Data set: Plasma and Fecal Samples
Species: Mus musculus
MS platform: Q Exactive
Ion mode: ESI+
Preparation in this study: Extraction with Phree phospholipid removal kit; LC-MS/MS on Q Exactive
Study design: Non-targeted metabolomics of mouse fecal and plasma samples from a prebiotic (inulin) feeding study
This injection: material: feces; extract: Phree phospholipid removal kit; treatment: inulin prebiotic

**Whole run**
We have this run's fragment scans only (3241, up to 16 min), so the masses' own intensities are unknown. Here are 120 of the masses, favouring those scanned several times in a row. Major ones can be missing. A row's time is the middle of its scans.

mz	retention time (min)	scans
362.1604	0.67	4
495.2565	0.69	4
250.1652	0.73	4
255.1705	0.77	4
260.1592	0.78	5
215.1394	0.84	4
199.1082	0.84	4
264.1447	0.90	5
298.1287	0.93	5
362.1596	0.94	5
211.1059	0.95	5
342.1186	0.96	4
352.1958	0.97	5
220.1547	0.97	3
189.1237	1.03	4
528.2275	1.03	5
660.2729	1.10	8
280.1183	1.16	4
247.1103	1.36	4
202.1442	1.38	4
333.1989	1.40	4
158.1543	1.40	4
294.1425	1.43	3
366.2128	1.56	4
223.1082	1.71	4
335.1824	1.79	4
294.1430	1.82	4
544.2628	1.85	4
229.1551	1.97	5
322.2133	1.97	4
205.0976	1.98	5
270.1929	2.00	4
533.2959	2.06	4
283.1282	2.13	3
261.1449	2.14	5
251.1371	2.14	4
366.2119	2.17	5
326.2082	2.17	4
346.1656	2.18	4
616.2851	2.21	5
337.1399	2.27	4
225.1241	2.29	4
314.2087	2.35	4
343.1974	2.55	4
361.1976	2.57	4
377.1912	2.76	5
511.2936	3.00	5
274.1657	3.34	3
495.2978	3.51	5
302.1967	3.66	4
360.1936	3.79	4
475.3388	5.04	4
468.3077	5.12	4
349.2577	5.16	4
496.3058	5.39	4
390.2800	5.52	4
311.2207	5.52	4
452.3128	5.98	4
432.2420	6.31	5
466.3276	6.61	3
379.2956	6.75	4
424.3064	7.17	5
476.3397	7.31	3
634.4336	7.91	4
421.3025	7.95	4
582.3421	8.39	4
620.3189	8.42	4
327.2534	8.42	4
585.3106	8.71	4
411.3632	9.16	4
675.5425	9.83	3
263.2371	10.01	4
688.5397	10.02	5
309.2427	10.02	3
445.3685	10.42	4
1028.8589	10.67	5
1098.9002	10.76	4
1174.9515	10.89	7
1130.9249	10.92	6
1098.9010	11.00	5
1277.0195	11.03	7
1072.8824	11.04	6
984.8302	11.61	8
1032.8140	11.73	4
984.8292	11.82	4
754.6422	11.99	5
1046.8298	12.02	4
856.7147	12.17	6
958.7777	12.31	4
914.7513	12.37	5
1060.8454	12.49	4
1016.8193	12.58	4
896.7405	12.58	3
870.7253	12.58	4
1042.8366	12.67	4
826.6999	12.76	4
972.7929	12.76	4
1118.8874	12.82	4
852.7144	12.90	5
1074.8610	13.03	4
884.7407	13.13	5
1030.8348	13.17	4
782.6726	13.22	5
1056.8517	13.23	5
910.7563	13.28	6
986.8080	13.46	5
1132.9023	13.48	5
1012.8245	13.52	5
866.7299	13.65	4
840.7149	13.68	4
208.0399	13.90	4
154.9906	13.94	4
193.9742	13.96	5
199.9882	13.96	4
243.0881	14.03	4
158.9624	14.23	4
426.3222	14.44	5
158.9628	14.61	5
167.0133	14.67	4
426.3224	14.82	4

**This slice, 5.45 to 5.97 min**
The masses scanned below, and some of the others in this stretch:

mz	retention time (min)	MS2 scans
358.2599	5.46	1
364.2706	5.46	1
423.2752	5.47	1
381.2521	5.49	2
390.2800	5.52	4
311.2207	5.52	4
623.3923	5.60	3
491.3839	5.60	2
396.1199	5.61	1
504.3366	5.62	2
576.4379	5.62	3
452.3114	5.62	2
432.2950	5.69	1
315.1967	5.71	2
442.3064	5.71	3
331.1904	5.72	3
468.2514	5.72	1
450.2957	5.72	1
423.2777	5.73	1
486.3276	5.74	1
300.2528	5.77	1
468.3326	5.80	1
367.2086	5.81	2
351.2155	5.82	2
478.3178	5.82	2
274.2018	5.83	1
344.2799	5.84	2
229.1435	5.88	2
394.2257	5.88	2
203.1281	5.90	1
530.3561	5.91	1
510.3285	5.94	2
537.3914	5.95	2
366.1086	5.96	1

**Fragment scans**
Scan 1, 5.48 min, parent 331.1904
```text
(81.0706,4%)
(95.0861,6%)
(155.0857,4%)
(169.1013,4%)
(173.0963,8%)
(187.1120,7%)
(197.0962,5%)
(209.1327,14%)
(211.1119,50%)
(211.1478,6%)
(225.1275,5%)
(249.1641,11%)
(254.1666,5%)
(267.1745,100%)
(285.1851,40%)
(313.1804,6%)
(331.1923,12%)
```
[M+H]+ of C20H26O4; a weak lead is 15-Hydroxy-7-oxodehydroabietic acid, CC(C)(O)c1ccc2c(c1)C(=O)CC1C(C)(C(=O)O)CCCC21C or something close to it. Confidence 0.67. Class: Prenol lipids.
Peak formulas, by exact mass: 331.1923 C20H27O4+ (precursor); 313.1804 C20H25O3+ loss of H2O; 285.1851 C19H25O2+ loss of CH2O2; 267.1745 C19H23O+ loss of CH2O2 + H2O; 249.1641 C19H21+; 225.1275 C16H17O+ loss of C4H10O3; 211.1478 C16H19+ loss of C4H8O4; 211.1119 C15H15O+ loss of C5H12O3; 209.1327 C16H17+ loss of C4H10O4; 197.0962 C14H13O+ loss of C6H14O3; 187.1120 C13H15O+ loss of C7H12O3; 173.0963 C12H13O+ loss of C8H14O3; 169.1013 C13H13+ loss of C7H14O4; 155.0857 C12H11+ loss of C8H16O4; 95.0861 C7H11+; 81.0706 C6H9+
Structure candidates for C20H26O4 [M+H]+, most likely first: 15-Hydroxy-7-oxodehydroabietic acid, CC(C)(O)c1ccc2c(c1)C(=O)CC1C(C)(C(=O)O)CCCC21C, p=24%; C=C(CO)c1ccc2c(c1)C(O)CC1C(C)(C(=O)O)CCCC21C, p=12%; something else, p=64%

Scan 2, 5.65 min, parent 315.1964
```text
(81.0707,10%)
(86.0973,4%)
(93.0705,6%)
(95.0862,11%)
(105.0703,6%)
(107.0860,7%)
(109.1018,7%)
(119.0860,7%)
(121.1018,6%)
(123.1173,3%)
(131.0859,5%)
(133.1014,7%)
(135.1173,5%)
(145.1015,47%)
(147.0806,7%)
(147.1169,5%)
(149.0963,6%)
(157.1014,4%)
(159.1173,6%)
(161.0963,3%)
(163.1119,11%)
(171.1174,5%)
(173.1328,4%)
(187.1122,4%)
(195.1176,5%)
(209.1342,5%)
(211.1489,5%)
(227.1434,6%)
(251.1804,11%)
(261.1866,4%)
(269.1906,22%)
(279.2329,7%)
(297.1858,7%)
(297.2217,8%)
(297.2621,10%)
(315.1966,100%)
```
Level 3: related to the [M+H-H2O]+ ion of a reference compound, C=C1CCC2C(C)(C(=O)O)CCCC2(C)C1CCC(=CCO)CO, with -H4 (-4.0313 Da). Ion formula C20H27O3+. The link is tentative.
Peak formulas, by exact mass: 315.1966 C20H27O3+ (precursor); 297.1858 C20H25O2+ loss of H2O; 269.1906 C19H25O+ loss of CH2O2; 251.1804 C19H23+ loss of CH2O2 + H2O; 211.1489 C16H19+ loss of C4H8O3; 195.1176 C15H15+ loss of C5H12O3; 187.1122 C13H15O+ loss of C7H12O2; 173.1328 C13H17+ loss of C7H10O3; 171.1174 C13H15+ loss of C7H12O3; 163.1119 C11H15O+ loss of C9H12O2; 161.0963 C11H13O+ loss of C9H14O2; 159.1173 C12H15+ loss of C8H12O3; 157.1014 C12H13+ loss of C8H14O3; 147.1169 C11H15+ loss of C9H12O3; 147.0806 C10H11O+ loss of C10H16O2; 145.1015 C11H13+ loss of C9H14O3; 135.1173 C10H15+ loss of C10H12O3; 133.1014 C10H13+ loss of C10H14O3; 131.0859 C10H11+ loss of C10H16O3; 123.1173 C9H15+ loss of C11H12O3; 121.1018 C9H13+ loss of C11H14O3; 119.0860 C9H11+ loss of C11H16O3; 109.1018 C8H13+; 107.0860 C8H11+; 105.0703 C8H9+; 95.0862 C7H11+; 93.0705 C7H9+; 81.0707 C6H9+

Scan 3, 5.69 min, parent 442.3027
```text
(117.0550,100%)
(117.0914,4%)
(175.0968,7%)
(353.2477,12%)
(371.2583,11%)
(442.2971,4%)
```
Fragments with one fitting formula: 117.0550 C5H9O3+. Tentative formulas, best first: C20H44NO9+ 0.28.

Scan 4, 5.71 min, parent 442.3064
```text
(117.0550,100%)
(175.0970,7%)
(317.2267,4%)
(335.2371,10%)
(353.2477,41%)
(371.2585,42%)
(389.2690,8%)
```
Tentative formulas, best first: C26H40N3O3+ 0.57. The first would be C26H39N3O3 as [M+H]+. Assuming C26H40N3O3+: assigned product ions: 371.2585 C24H35O3+, 353.2477 C24H33O2+, 335.2371 C24H31O+, 317.2267 C24H29+, 117.0550 C5H9O3+.

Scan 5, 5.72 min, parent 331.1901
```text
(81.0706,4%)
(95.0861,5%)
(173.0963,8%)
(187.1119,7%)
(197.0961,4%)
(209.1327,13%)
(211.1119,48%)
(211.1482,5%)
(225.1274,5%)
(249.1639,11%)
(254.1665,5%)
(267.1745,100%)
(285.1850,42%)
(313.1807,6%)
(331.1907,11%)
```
Composition C20H27O4+; not identified further. Confidence 1.00. Class: Prenol lipids.
Peak formulas, by exact mass: 331.1907 C20H27O4+ (precursor); 313.1807 C20H25O3+ loss of H2O; 285.1850 C19H25O2+ loss of CH2O2; 267.1745 C19H23O+ loss of CH2O2 + H2O; 249.1639 C19H21+; 225.1274 C16H17O+ loss of C4H10O3; 211.1482 C16H19+ loss of C4H8O4; 211.1119 C15H15O+ loss of C5H12O3; 209.1327 C16H17+ loss of C4H10O4; 197.0961 C14H13O+ loss of C6H14O3; 187.1119 C13H15O+ loss of C7H12O3; 173.0963 C12H13O+ loss of C8H14O3; 95.0861 C7H11+; 81.0706 C6H9+

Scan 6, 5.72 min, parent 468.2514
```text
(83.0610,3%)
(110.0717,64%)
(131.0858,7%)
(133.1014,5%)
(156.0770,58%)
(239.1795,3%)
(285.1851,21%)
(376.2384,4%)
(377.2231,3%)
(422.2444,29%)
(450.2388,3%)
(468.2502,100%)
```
Likely formula C26H33N3O5 ([M+H]+, ion C26H34N3O5+). Confidence 0.73.
Peak formulas, by exact mass: 468.2502 C26H34N3O5+ (precursor); 450.2388 C26H32N3O4+ loss of H2O; 422.2444 C25H32N3O3+ loss of CH2O2; 377.2231 C24H29N2O2+ loss of C2H5NO3; 376.2384 C24H30N3O+ loss of C2H4O4; 285.1851 C19H25O2+ loss of C7H9N3O3; 239.1795 C18H23+; 156.0770 C6H10N3O2+; 133.1014 C10H13+; 131.0858 C10H11+; 110.0717 C5H8N3+; 83.0610 C4H7N2+

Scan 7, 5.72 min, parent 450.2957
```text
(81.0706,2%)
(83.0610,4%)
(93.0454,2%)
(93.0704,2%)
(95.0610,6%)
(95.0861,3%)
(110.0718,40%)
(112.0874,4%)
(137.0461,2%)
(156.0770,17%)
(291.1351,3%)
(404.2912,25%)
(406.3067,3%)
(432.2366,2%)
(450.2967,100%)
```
Likely formula C24H39N3O5 ([M+H]+, ion C24H40N3O5+). Confidence 0.75.
Peak formulas, by exact mass: 450.2967 C24H40N3O5+ (precursor); 406.3067 C23H40N3O3+ loss of CO2; 404.2912 C23H38N3O3+ loss of CH2O2; 291.1351 C15H19N2O4+ loss of C9H21NO; 156.0770 C6H10N3O2+; 112.0874 C5H10N3+; 110.0718 C5H8N3+; 95.0861 C7H11+; 95.0610 C5H7N2+; 93.0704 C7H9+; 93.0454 C5H5N2+; 83.0610 C4H7N2+; 81.0706 C6H9+

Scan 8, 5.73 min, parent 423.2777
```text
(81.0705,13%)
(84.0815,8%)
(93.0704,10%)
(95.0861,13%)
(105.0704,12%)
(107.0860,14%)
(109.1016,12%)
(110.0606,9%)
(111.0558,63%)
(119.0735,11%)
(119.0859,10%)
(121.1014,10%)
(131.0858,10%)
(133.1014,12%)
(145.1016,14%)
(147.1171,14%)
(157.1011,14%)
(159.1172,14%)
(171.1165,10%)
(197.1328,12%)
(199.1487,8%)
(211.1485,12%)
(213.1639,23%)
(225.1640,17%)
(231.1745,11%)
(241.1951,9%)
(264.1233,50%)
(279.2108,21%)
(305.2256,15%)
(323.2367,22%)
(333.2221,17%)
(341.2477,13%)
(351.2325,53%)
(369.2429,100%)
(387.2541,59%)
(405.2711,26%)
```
Fragments with one fitting formula: 171.1165 C13H15+, 159.1172 C12H15+, 157.1011 C12H13+, 147.1171 C11H15+, 145.1016 C11H13+, 133.1014 C10H13+, 131.0858 C10H11+, 121.1014 C9H13+, 119.0859 C9H11+, 111.0558 C5H7N2O+, 110.0606 C6H8NO+, 109.1016 C8H13+, 107.0860 C8H11+, 105.0704 C8H9+, 95.0861 C7H11+, 93.0704 C7H9+, 84.0815 C5H10N+, 81.0705 C6H9+.

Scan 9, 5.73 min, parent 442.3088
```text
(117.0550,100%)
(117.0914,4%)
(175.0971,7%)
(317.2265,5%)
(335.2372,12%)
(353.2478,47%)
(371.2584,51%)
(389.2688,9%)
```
Fragments with one fitting formula: 117.0550 C5H9O3+. Tentative formulas, best first: C24H45NO4P+ 0.15.

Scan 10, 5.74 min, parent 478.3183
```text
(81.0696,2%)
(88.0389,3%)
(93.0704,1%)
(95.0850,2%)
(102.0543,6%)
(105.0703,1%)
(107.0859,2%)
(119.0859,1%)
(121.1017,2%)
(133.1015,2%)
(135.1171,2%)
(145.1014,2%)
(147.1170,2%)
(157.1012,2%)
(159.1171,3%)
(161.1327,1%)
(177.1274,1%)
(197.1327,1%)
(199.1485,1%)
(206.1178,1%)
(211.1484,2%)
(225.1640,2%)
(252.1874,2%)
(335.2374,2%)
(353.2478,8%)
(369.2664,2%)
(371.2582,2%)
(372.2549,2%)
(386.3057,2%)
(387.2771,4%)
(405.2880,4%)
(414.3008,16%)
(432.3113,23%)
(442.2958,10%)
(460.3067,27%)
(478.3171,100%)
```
Likely formula C27H43NO6 ([M+H]+, ion C27H44NO6+). Confidence 0.82. Class: Steroids and steroid derivatives.
Peak formulas, by exact mass: 478.3171 C27H44NO6+ (precursor); 460.3067 C27H42NO5+ loss of H2O; 442.2958 C27H40NO4+ loss of 2 H2O; 432.3113 C26H42NO4+ loss of CH2O2; 414.3008 C26H40NO3+ loss of CH2O2 + H2O; 405.2880 C24H39NO4+•; 387.2771 C24H37NO3+•; 386.3057 C25H40NO2+ loss of C2H4O4; 372.2549 C23H34NO3+ loss of C4H10O3; 371.2582 C24H35O3+ loss of C3H9NO3; 353.2478 C24H33O2+; 335.2374 C24H31O+; 225.1640 C17H21+; 211.1484 C16H19+; 206.1178 C12H16NO2+; 199.1485 C15H19+; 197.1327 C15H17+; 177.1274 C12H17O+; 161.1327 C12H17+; 159.1171 C12H15+; 157.1012 C12H13+; 147.1170 C11H15+; 145.1014 C11H13+; 135.1171 C10H15+; 133.1015 C10H13+; 121.1017 C9H13+; 119.0859 C9H11+; 107.0859 C8H11+; 105.0703 C8H9+; 102.0543 C4H8NO2+; 95.0850 C7H11+; 93.0704 C7H9+; 88.0389 C3H6NO2+; 81.0696 C6H9+

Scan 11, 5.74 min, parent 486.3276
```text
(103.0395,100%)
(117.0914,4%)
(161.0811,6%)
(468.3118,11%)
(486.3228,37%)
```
Tentative formulas, best first: C22H48NO10+ 0.58. Assuming C22H48NO10+: assigned product ions: 161.0811 C7H13O4+, 117.0914 C6H13O2+, 103.0395 C4H7O3+.

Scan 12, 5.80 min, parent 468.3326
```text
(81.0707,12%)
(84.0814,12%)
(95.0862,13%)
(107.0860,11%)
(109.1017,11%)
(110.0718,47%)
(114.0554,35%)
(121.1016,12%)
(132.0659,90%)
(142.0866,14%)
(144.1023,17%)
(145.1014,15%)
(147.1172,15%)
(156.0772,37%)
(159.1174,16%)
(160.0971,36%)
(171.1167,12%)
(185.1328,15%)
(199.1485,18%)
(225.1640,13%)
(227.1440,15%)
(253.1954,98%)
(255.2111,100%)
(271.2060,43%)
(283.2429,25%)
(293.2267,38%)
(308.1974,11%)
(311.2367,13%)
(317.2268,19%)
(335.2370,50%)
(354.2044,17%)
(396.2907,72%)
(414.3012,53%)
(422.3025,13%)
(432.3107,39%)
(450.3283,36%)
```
Likely formula C26H45NO6 ([M+H]+, ion C26H46NO6+). Confidence 0.90.
Peak formulas, by exact mass: 432.3107 C26H42NO4+ loss of 2 H2O; 422.3025 C25H42O5+•; 414.3012 C26H40NO3+ loss of 3 H2O; 396.2907 C26H38NO2+; 354.2044 C19H30O6+•; 335.2370 C24H31O+; 308.1974 C18H28O4+•; 255.2111 C19H27+; 253.1954 C19H25+; 227.1440 C16H19O+; 225.1640 C17H21+; 199.1485 C15H19+; 185.1328 C14H17+; 171.1167 C13H15+; 160.0971 C7H14NO3+; 159.1174 C12H15+; 147.1172 C11H15+; 145.1014 C11H13+; 144.1023 C7H14NO2+; 142.0866 C7H12NO2+; 132.0659 C5H10NO3+; 121.1016 C9H13+; 114.0554 C5H8NO2+; 109.1017 C8H13+; 107.0860 C8H11+; 95.0862 C7H11+; 84.0814 C5H10N+; 81.0707 C6H9+

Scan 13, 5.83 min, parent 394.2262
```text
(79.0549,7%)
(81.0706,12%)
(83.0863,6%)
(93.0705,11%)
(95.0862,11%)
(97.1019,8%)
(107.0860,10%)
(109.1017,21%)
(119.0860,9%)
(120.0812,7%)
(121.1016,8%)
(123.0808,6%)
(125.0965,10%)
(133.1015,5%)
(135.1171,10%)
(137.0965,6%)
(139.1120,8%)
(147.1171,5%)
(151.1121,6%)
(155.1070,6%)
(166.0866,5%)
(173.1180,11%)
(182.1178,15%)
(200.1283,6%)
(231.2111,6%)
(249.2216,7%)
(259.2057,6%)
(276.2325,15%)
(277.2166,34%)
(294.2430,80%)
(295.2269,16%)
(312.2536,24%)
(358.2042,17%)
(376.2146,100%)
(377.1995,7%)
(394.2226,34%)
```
Precursor loses 2 H2O to 358.2042. Fragments with one fitting formula: 173.1180 C9H17O3+, 155.1070 C9H15O2+, 151.1121 C10H15O+, 147.1171 C11H15+, 139.1120 C9H15O+, 137.0965 C9H13O+, 135.1171 C10H15+, 133.1015 C10H13+, 125.0965 C8H13O+, 123.0808 C8H11O+, 121.1016 C9H13+, 120.0812 C8H10N+, 119.0860 C9H11+, 109.1017 C8H13+, 107.0860 C8H11+, 97.1019 C7H13+, 95.0862 C7H11+, 93.0705 C7H9+, 83.0863 C6H11+, 81.0706 C6H9+, 79.0549 C6H7+. Tentative formulas, best first: C18H36NO6S+ 0.48; C21H33ClN3O2+ 0.42; C20H33N3O3P+ 0.10.

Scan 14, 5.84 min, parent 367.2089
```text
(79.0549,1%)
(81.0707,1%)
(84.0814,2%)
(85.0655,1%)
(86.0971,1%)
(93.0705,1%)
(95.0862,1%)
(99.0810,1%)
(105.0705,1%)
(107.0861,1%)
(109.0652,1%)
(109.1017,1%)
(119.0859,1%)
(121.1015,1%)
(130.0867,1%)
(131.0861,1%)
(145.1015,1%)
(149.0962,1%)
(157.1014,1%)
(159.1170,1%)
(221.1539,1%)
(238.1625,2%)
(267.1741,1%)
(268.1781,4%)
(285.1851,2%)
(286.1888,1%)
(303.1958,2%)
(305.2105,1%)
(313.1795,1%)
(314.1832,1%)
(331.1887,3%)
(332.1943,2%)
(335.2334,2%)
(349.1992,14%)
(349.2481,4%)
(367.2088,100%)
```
Precursor loses H2O to 349.1992, 2 H2O to 331.1887. Fragments with one fitting formula: 159.1170 C12H15+, 157.1014 C12H13+, 145.1015 C11H13+, 131.0861 C10H11+, 121.1015 C9H13+, 119.0859 C9H11+, 109.1017 C8H13+, 109.0652 C7H9O+, 107.0861 C8H11+, 105.0705 C8H9+, 95.0862 C7H11+, 93.0705 C7H9+, 84.0814 C5H10N+, 81.0707 C6H9+, 79.0549 C6H7+. Often a marker: 84.0814 (lysine or pipecolate immonium); isomers are possible. Tentative formulas, best first: C15H31N2O8+ 0.19.

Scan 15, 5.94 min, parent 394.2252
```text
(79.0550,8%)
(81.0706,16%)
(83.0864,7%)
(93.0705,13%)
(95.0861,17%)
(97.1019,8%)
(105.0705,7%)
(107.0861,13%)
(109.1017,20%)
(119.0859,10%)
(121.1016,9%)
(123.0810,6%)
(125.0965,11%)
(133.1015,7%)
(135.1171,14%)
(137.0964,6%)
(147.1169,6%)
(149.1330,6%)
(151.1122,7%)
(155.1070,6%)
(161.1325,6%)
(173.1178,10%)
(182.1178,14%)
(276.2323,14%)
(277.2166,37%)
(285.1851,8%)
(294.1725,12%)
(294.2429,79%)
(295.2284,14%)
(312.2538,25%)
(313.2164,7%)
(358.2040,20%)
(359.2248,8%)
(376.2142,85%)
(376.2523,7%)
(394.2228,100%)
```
Best ion formula, uncertain: C21H32NO6+. A better scan would help confirm this. Confidence 0.86.
Peak formulas, by exact mass: 394.2228 C21H32NO6+ (precursor); 376.2142 C21H30NO5+ loss of H2O; 295.2284 C18H31O3+ loss of C3HNO3; 294.2429 C18H32NO2+ loss of C3O4; 285.1851 C19H25O2+ loss of C2H7NO4; 277.2166 C18H29O2+ loss of C3H3NO4; 276.2323 C18H30NO+ loss of C3H2O5; 182.1178 C10H16NO2+; 173.1178 C9H17O3+; 161.1325 C12H17+; 155.1070 C9H15O2+; 151.1122 C10H15O+; 149.1330 C11H17+; 147.1169 C11H15+; 137.0964 C9H13O+; 135.1171 C10H15+; 133.1015 C10H13+; 125.0965 C8H13O+; 123.0810 C8H11O+; 121.1016 C9H13+; 119.0859 C9H11+; 109.1017 C8H13+; 107.0861 C8H11+; 105.0705 C8H9+; 97.1019 C7H13+; 95.0861 C7H11+; 93.0705 C7H9+; 83.0864 C6H11+; 81.0706 C6H9+; 79.0550 C6H7+

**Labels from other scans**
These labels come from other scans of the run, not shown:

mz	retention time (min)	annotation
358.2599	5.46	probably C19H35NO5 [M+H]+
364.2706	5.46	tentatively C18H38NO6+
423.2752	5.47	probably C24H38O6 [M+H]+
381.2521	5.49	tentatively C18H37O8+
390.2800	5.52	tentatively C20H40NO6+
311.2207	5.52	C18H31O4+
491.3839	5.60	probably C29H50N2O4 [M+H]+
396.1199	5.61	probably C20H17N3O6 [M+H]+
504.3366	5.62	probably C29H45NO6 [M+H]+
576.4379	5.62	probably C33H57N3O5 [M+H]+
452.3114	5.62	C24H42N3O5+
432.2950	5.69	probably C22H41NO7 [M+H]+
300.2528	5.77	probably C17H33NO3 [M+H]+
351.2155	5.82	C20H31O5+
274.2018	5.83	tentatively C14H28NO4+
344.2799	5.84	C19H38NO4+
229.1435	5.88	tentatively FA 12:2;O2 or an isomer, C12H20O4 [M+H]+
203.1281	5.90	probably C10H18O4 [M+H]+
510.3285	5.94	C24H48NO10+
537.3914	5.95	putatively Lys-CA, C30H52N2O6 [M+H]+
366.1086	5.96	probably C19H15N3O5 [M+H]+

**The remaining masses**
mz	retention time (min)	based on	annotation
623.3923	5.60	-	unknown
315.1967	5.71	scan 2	C20H27O3+
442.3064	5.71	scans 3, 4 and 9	unknown
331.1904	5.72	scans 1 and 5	tentatively 15-Hydroxy-7-oxodehydroabietic acid or an isomer, C20H26O4 [M+H]+
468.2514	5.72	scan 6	probably C26H33N3O5 [M+H]+
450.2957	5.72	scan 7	probably C24H39N3O5 [M+H]+
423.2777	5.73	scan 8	unknown
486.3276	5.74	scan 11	unknown
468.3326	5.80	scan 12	probably C26H45NO6 [M+H]+
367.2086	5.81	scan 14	unknown
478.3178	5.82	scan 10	probably C27H43NO6 [M+H]+
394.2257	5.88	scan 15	tentatively C21H32NO6+
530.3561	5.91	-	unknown